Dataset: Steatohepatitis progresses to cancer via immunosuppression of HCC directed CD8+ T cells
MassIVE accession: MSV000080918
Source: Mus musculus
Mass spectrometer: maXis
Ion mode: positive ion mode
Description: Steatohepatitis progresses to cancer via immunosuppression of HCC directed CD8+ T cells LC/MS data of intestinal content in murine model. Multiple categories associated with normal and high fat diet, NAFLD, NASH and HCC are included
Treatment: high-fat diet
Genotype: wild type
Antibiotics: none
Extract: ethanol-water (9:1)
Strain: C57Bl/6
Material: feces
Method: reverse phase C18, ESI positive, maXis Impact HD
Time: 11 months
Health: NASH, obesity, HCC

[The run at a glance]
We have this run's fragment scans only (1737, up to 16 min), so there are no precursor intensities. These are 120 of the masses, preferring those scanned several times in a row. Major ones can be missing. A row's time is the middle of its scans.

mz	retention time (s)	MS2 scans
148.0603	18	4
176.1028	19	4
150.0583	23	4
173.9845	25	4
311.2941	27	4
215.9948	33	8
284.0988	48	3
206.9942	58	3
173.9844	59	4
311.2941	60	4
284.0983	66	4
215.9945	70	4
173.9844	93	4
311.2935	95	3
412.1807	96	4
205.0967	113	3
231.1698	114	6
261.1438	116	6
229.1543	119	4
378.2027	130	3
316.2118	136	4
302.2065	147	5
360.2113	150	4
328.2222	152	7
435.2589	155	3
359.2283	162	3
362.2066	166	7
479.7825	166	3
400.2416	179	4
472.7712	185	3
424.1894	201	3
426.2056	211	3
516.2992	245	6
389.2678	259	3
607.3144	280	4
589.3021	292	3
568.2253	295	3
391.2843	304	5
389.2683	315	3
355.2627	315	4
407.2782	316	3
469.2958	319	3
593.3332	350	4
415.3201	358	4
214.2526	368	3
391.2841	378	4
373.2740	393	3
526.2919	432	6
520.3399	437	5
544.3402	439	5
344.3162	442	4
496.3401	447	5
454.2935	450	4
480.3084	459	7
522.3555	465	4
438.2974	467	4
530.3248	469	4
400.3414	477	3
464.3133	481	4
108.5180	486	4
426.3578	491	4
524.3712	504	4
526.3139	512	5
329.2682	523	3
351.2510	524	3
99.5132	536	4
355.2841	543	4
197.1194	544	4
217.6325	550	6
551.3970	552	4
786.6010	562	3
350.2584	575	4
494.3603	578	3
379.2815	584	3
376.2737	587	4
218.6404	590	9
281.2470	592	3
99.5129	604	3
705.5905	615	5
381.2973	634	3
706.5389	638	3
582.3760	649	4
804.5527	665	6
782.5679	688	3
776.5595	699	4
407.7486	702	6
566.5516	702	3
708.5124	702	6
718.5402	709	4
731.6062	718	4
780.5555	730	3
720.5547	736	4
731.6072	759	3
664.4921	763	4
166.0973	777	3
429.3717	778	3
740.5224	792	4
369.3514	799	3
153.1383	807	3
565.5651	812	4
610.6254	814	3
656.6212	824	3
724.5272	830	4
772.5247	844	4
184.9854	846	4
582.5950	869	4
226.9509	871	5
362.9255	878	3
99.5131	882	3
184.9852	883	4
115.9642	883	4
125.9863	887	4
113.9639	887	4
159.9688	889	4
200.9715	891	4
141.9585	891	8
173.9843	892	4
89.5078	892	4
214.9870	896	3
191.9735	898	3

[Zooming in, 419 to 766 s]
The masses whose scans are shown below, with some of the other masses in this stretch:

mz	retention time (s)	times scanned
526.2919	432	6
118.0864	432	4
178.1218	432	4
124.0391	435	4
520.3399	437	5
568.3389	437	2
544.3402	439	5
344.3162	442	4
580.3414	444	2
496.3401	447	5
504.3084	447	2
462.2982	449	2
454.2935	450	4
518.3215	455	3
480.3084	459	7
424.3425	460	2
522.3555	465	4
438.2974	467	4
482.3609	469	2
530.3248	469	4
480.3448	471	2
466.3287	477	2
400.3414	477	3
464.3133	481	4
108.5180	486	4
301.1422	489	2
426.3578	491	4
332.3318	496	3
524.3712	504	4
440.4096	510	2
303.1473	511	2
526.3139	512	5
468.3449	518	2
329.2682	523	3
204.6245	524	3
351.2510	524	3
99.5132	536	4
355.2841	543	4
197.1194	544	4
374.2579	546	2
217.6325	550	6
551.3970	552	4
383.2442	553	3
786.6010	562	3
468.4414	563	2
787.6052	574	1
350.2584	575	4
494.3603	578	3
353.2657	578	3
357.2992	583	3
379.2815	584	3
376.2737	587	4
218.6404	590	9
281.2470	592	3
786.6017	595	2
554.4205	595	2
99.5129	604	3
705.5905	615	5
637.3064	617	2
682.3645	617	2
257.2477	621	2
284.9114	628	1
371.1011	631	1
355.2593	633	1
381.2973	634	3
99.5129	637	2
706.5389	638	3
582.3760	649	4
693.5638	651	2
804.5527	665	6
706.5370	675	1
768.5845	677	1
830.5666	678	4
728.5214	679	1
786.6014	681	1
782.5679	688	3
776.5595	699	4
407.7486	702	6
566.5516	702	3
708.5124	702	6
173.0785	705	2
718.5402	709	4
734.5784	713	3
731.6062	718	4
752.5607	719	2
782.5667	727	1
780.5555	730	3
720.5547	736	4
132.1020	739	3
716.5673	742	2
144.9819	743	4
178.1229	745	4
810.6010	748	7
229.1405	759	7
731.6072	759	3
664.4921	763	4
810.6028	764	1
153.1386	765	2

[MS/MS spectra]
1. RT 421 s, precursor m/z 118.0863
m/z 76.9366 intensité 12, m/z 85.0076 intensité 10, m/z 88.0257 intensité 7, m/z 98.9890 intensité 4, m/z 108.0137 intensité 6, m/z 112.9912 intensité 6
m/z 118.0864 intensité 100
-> Best ion formula, uncertain: C5H12NO2+.

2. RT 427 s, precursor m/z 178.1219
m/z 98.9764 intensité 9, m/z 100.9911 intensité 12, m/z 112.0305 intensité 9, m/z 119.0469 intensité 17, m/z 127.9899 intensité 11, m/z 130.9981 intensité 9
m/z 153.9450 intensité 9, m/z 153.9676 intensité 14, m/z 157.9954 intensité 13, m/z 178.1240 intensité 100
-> Composition C11H16NO+; not identified further. A better scan would help confirm this.

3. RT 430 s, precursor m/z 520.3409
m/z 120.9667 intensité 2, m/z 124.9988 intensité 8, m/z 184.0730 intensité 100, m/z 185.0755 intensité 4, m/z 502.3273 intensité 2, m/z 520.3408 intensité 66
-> C26H51NO7P+; most likely C26H50NO7P as [M+H]+. No structure assigned. Class: Glycerophospholipids.
Peak assignments: 124.9988 C2H6O4P+ | 184.0730 C5H15NO4P+ | 520.3408 C26H51NO7P+ (precursor)

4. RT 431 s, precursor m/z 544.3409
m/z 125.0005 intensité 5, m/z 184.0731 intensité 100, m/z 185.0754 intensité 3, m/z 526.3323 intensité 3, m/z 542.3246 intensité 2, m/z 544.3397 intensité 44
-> Tentatively the lipid LPC 20:4 (C28H50NO7P, [M+H]+).
Peak assignments: 125.0005 C2H6O4P+ | 184.0731 C5H15NO4P+ | 544.3397 C28H51NO7P+ (precursor)

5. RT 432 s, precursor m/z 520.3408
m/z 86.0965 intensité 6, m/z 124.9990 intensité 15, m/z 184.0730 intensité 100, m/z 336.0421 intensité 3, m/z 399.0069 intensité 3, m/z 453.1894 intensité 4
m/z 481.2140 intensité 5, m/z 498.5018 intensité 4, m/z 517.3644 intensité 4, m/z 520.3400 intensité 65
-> C26H51NO7P+; most likely C26H50NO7P as [M+H]+. No structure assigned. Class: Glycerophospholipids.
Peak assignments: 86.0965 C5H12N+ | 124.9990 C2H6O4P+ | 184.0730 C5H15NO4P+ | 520.3400 C26H51NO7P+ (precursor)

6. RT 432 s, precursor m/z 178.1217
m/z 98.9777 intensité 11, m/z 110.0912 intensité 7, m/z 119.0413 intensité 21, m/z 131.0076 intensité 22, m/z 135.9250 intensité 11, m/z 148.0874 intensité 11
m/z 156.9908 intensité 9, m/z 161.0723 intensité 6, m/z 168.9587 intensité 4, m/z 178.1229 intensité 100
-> Best ion formula, uncertain: C11H16NO+. A better scan would help confirm this.

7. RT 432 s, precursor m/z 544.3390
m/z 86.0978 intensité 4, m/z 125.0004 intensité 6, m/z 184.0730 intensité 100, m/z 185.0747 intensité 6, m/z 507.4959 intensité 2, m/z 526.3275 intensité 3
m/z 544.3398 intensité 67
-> Tentatively the lipid LPC 20:4 (C28H50NO7P, [M+H]+).
Peak assignments: 125.0004 C2H6O4P+ | 184.0730 C5H15NO4P+ | 544.3398 C28H51NO7P+ (precursor)

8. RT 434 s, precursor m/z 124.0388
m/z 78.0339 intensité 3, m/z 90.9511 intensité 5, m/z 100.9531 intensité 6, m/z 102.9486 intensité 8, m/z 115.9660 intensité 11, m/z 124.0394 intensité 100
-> Best ion formula, uncertain: C6H6NO2+.

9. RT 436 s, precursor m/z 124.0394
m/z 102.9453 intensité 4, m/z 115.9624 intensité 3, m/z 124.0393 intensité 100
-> Best ion formula, uncertain: C6H6NO2+. A better scan would help confirm this.

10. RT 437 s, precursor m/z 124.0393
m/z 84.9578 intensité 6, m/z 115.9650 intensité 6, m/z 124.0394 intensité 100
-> Best ion formula, uncertain: C6H6NO2+. A better scan would help confirm this.

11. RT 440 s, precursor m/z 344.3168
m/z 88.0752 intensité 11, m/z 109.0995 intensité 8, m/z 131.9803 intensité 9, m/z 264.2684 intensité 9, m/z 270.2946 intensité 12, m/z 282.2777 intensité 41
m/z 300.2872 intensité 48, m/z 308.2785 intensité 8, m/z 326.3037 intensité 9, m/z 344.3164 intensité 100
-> Composition C20H42NO3+; not identified further. A better scan would help confirm this.

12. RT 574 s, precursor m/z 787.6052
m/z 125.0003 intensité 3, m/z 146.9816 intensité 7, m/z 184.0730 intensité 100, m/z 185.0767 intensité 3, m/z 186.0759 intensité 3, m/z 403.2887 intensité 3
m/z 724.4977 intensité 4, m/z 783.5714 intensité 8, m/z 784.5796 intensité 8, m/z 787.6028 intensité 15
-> Best ion formula, uncertain: C44H85NO8P+. Class: Glycerophospholipids. The selected precursor is its M+1 isotope peak.

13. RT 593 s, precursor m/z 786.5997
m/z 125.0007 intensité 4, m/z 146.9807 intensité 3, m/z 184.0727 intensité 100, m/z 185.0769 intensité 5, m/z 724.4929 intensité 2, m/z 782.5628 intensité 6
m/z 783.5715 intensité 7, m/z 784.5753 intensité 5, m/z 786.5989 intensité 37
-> Best ion formula, uncertain: C44H85NO8P+. Class: Glycerophospholipids. A better scan would help confirm this.
Peak assignments: 125.0007 C2H6O4P+ | 184.0727 C5H15NO4P+ | 786.5989 C44H85NO8P+ (precursor)

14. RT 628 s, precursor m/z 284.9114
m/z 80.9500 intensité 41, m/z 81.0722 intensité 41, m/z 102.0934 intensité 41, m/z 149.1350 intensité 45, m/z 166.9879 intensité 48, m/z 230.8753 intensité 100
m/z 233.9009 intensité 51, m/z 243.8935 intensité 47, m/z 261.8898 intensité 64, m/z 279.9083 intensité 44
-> Unknown.

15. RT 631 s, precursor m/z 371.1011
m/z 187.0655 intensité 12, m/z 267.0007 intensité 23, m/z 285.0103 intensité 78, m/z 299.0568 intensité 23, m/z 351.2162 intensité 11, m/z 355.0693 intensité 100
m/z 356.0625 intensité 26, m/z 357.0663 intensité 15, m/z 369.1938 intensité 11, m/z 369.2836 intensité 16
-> Reads as siloxane background ion.

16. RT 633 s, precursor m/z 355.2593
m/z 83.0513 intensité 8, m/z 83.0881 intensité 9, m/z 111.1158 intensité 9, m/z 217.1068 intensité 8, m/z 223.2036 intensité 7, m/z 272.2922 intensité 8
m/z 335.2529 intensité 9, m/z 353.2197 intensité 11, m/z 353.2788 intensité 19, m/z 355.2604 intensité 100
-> Best ion formula, uncertain: C22H36NaO2+. This ion alone may not settle the call.

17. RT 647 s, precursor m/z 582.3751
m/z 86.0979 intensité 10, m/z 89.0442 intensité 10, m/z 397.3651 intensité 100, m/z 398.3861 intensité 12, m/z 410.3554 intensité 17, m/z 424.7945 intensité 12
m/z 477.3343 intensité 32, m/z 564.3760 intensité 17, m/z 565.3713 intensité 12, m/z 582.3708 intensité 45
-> Best ion formula, uncertain: C28H57NO9P+.

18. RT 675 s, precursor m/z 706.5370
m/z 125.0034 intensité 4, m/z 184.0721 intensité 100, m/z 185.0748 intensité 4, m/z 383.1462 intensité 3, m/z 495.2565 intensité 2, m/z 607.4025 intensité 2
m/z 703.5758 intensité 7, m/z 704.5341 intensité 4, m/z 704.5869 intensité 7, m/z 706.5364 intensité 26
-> [M+H]+ of PC 30:0, C38H76NO8P (rule-based lipid annotation).

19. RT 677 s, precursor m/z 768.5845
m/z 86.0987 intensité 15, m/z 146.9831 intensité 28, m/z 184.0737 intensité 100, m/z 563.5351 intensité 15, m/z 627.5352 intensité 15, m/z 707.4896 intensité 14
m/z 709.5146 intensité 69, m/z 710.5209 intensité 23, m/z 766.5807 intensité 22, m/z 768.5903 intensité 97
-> C44H83NO7P+; most likely C44H82NO7P as [M+H]+. No structure assigned. A better scan would help confirm this.
Peak assignments: 184.0737 C5H15NO4P+ | 627.5352 C41H71O4+ | 709.5146 C41H74O7P+ (loss of C3H9N) | 768.5903 C44H83NO7P+ (precursor)

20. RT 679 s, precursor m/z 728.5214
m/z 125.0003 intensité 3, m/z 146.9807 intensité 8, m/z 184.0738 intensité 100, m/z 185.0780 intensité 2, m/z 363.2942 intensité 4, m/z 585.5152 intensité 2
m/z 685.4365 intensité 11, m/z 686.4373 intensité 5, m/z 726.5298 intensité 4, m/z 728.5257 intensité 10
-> Comes out with scan 18, and together they fit one molecule, C38H76NO8P, as [M+H]+ there and [M+Na]+ here. Going by this scan only: C40H75NO8P+; most likely C40H74NO8P as [M+H]+. No structure assigned. Class: Glycerophospholipids. A better scan would help confirm this.
Peak assignments: 184.0738 C5H15NO4P+ | 728.5257 C40H75NO8P+ (precursor)

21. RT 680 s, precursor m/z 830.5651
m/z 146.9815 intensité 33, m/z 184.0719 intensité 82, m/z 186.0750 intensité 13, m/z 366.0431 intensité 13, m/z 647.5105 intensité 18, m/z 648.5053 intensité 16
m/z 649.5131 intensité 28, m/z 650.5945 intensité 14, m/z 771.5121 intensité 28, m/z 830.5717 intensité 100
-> Composition C46H82NNaO8P+; not identified further. A better scan would help confirm this.

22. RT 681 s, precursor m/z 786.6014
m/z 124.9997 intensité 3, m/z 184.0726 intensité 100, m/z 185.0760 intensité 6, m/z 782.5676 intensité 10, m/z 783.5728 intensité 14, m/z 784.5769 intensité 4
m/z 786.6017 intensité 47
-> PC 36:2, C44H84NO8P, [M+H]+; phosphatidylcholine by its class-specific fragments.
Peak assignments: 184.0726 C5H15NO4P+ | 786.6017 C44H85NO8P+ (precursor)

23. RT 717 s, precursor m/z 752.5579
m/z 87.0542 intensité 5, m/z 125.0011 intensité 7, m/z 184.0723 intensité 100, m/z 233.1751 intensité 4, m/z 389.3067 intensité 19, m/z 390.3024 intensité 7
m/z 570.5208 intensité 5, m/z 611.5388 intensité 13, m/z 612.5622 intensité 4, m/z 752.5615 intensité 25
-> Best ion formula, uncertain: C43H79NO7P+. Class: Glycerophospholipids.
Peak assignments: 184.0723 C5H15NO4P+ | 611.5388 C41H71O3+ | 752.5615 C43H79NO7P+ (precursor)

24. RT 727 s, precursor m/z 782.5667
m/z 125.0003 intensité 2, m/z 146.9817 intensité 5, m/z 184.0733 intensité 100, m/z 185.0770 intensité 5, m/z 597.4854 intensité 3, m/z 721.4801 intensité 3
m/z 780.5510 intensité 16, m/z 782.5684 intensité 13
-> Best ion formula, uncertain: C44H81NO8P+. Class: Glycerophospholipids.
Peak assignments: 184.0733 C5H15NO4P+ | 782.5684 C44H81NO8P+ (precursor)

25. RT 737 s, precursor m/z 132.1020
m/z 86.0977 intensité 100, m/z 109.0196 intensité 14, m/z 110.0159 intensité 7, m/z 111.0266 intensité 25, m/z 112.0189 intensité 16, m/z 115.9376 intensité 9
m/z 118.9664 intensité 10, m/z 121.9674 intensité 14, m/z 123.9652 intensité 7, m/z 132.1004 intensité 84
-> Composition C6H14NO2+; not identified further. A better scan would help confirm this.

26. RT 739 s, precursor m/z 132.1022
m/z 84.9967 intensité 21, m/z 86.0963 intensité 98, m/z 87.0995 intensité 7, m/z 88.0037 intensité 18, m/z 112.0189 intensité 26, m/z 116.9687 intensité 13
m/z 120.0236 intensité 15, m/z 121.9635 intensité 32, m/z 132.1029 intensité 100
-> C6H14NO2+; most likely C6H13NO2 as [M+H]+. No structure assigned.

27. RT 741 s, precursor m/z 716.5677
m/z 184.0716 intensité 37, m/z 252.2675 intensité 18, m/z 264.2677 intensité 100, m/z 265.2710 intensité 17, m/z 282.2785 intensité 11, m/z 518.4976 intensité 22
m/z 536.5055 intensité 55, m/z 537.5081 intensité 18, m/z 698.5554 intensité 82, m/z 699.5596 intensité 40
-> Losses from the precursor: H2O to 698.5554, C6H12O6 to 536.5055. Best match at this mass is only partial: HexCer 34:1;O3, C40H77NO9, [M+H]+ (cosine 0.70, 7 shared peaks).

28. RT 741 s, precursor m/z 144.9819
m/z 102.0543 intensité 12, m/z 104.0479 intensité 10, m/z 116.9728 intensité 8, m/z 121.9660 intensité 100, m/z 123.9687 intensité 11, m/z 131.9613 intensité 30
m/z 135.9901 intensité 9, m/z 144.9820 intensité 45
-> Reads as inorganic or metal-containing ion.

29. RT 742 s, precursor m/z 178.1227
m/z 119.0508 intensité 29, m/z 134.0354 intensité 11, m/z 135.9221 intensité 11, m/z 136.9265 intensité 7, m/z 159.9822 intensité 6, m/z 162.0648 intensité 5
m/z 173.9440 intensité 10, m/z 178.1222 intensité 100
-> Composition C11H16NO+; not identified further. A better scan would help confirm this.

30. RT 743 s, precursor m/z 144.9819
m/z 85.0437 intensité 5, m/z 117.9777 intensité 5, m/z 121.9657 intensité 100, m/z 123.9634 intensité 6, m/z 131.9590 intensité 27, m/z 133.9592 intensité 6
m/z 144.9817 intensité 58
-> Reads as inorganic or metal-containing ion.

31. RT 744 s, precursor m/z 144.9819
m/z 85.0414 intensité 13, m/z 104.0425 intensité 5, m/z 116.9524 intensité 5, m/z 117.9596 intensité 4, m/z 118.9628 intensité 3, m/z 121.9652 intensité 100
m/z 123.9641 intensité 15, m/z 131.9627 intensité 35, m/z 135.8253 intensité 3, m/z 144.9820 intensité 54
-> Reads as inorganic or metal-containing ion.

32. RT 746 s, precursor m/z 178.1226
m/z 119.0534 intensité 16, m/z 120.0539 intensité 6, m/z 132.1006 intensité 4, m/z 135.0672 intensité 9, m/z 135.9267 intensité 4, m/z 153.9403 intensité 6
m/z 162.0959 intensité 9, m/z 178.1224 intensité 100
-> Best ion formula, uncertain: C11H16NO+.

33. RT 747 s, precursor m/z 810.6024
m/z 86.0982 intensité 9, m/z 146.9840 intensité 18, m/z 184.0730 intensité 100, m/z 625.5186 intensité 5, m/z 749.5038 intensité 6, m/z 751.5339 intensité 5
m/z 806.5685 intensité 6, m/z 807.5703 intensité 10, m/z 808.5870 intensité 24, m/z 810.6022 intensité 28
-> C46H85NO8P+; most likely C46H84NO8P as [M+H]+. No structure assigned. Class: Glycerophospholipids.
Peak assignments: 146.9840 C4H4O4P+ | 184.0730 C5H15NO4P+ | 810.6022 C46H85NO8P+ (precursor)

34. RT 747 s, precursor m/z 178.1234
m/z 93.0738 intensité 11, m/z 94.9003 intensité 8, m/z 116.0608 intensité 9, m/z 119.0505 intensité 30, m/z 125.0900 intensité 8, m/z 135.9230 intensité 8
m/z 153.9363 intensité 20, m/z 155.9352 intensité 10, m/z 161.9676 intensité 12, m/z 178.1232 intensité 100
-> Best ion formula, uncertain: C11H16NO+. A better scan would help confirm this.

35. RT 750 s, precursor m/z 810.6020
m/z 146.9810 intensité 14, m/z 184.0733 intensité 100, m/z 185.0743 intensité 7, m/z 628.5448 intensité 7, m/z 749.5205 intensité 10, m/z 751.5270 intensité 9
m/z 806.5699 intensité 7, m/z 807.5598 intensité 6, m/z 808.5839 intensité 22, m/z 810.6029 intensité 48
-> C46H85NO8P+; most likely C46H84NO8P as [M+H]+. No structure assigned. Class: Glycerophospholipids.
Peak assignments: 184.0733 C5H15NO4P+ | 751.5270 C43H76O8P+ (loss of C3H9N) | 810.6029 C46H85NO8P+ (precursor)

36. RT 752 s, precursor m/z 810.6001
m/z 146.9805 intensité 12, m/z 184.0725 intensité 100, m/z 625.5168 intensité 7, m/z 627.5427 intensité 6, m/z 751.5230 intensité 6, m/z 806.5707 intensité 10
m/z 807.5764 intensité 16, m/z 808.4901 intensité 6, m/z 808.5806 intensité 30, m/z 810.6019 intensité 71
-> C46H85NO8P+; most likely C46H84NO8P as [M+H]+. No structure assigned. Class: Glycerophospholipids.
Peak assignments: 184.0725 C5H15NO4P+ | 751.5230 C43H76O8P+ (loss of C3H9N) | 810.6019 C46H85NO8P+ (precursor)

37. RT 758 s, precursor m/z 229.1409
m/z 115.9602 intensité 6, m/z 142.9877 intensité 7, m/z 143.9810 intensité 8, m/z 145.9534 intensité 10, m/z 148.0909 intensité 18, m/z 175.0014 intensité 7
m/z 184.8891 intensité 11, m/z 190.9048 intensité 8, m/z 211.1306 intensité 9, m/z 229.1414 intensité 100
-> Losses from the precursor: H2O to 211.1306.

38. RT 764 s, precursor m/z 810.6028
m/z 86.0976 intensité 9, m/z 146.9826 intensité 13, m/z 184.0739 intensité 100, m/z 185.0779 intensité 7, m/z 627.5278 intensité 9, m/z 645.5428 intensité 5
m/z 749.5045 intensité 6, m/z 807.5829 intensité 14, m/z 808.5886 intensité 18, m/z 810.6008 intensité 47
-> C46H85NO8P+; most likely C46H84NO8P as [M+H]+. No structure assigned. Class: Glycerophospholipids.
Peak assignments: 184.0739 C5H15NO4P+ | 645.5428 C41H73O5+ | 810.6008 C46H85NO8P+ (precursor)

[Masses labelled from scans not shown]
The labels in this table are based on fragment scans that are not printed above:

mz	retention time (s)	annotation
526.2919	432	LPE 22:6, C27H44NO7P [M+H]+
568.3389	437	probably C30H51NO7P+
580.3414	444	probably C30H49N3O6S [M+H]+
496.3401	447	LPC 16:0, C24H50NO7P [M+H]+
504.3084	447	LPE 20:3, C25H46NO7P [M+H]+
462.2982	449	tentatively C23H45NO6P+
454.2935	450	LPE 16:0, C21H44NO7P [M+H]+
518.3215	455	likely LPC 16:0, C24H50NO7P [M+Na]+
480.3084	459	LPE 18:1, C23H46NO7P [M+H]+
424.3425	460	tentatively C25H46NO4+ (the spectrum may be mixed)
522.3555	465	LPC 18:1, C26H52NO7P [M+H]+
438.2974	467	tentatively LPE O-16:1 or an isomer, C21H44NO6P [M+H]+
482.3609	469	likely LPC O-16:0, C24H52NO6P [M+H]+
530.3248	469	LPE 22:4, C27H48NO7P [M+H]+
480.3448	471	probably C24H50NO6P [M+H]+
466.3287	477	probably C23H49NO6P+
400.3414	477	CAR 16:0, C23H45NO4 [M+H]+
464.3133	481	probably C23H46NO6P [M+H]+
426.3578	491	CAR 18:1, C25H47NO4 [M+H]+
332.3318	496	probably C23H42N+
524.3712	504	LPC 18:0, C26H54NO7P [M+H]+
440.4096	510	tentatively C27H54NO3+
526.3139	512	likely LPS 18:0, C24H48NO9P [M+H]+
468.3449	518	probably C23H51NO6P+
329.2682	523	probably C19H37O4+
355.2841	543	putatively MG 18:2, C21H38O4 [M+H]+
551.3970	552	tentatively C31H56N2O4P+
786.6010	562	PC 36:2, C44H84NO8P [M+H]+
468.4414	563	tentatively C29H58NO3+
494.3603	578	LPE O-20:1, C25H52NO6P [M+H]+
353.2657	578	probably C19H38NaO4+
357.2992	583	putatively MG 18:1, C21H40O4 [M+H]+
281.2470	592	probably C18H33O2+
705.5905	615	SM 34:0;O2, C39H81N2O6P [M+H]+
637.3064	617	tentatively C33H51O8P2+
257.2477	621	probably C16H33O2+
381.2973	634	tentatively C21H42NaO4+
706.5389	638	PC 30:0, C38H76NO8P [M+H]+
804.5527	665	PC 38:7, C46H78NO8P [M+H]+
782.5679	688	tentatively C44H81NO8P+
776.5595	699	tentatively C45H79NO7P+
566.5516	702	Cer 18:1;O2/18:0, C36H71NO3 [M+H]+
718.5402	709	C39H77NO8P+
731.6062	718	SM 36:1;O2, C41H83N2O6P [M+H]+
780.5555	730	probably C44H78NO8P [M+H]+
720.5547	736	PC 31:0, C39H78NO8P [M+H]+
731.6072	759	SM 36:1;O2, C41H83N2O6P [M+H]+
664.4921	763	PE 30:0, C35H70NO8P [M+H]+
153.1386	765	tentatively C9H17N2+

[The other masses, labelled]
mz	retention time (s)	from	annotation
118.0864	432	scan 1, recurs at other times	tentatively C5H12NO2+ (perhaps background, or a peak's tail)
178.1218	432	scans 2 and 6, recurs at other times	probably C11H16NO+ (perhaps background, or a peak's tail)
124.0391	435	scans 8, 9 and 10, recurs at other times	tentatively C6H6NO2+ (perhaps background, or a peak's tail)
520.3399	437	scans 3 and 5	probably C26H50NO7P [M+H]+
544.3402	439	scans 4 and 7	tentatively LPC 20:4, C28H50NO7P [M+H]+
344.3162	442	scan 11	probably C20H42NO3+
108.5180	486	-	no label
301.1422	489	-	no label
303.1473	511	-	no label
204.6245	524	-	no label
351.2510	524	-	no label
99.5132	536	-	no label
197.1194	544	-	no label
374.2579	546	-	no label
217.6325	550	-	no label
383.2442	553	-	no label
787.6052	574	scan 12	perhaps an isotope peak of C44H85NO8P+
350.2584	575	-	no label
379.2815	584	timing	probably [M+Na]+ of the molecule that gives 357.2992 (putatively MG 18:1)
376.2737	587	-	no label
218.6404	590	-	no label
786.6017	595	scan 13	tentatively C44H85NO8P+
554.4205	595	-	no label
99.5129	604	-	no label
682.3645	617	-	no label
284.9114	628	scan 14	no label
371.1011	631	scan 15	probably a siloxane background ion
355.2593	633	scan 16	tentatively C22H36NaO2+
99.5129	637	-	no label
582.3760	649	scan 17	tentatively C28H57NO9P+
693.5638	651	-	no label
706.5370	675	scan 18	PC 30:0, C38H76NO8P [M+H]+
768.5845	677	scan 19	probably C44H82NO7P [M+H]+
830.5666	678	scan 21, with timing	probably C46H82NNaO8P+, though it may just be [M+2Na-H]+ of the molecule that gives 786.6014 (PC 36:2)
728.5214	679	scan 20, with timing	probably C40H74NO8P [M+H]+, though it may just be [M+Na]+ of the molecule that gives 706.5370 (PC 30:0)
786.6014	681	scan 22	PC 36:2, C44H84NO8P [M+H]+
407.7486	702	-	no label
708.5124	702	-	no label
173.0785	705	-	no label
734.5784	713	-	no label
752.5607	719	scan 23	tentatively C43H79NO7P+
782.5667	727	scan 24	tentatively C44H81NO8P+
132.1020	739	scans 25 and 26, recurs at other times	probably C6H13NO2 [M+H]+ (perhaps background, or a peak's tail)
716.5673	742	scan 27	no label
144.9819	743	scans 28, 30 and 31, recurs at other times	probably an inorganic or metal-containing ion (perhaps background, or a peak's tail)
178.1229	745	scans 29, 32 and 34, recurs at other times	probably C11H16NO+ (perhaps background, or a peak's tail)
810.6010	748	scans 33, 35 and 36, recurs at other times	probably C46H84NO8P [M+H]+ (perhaps background, or a peak's tail)
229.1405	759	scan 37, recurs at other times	no label (perhaps background, or a peak's tail)
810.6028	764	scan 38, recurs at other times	probably C46H84NO8P [M+H]+ (perhaps background, or a peak's tail)

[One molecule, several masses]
- At 583 s, 2 masses probably come from one molecule, putatively MG 18:1 (C21H40O4): 357.2992 [M+H]+ and 379.2815 [M+Na]+.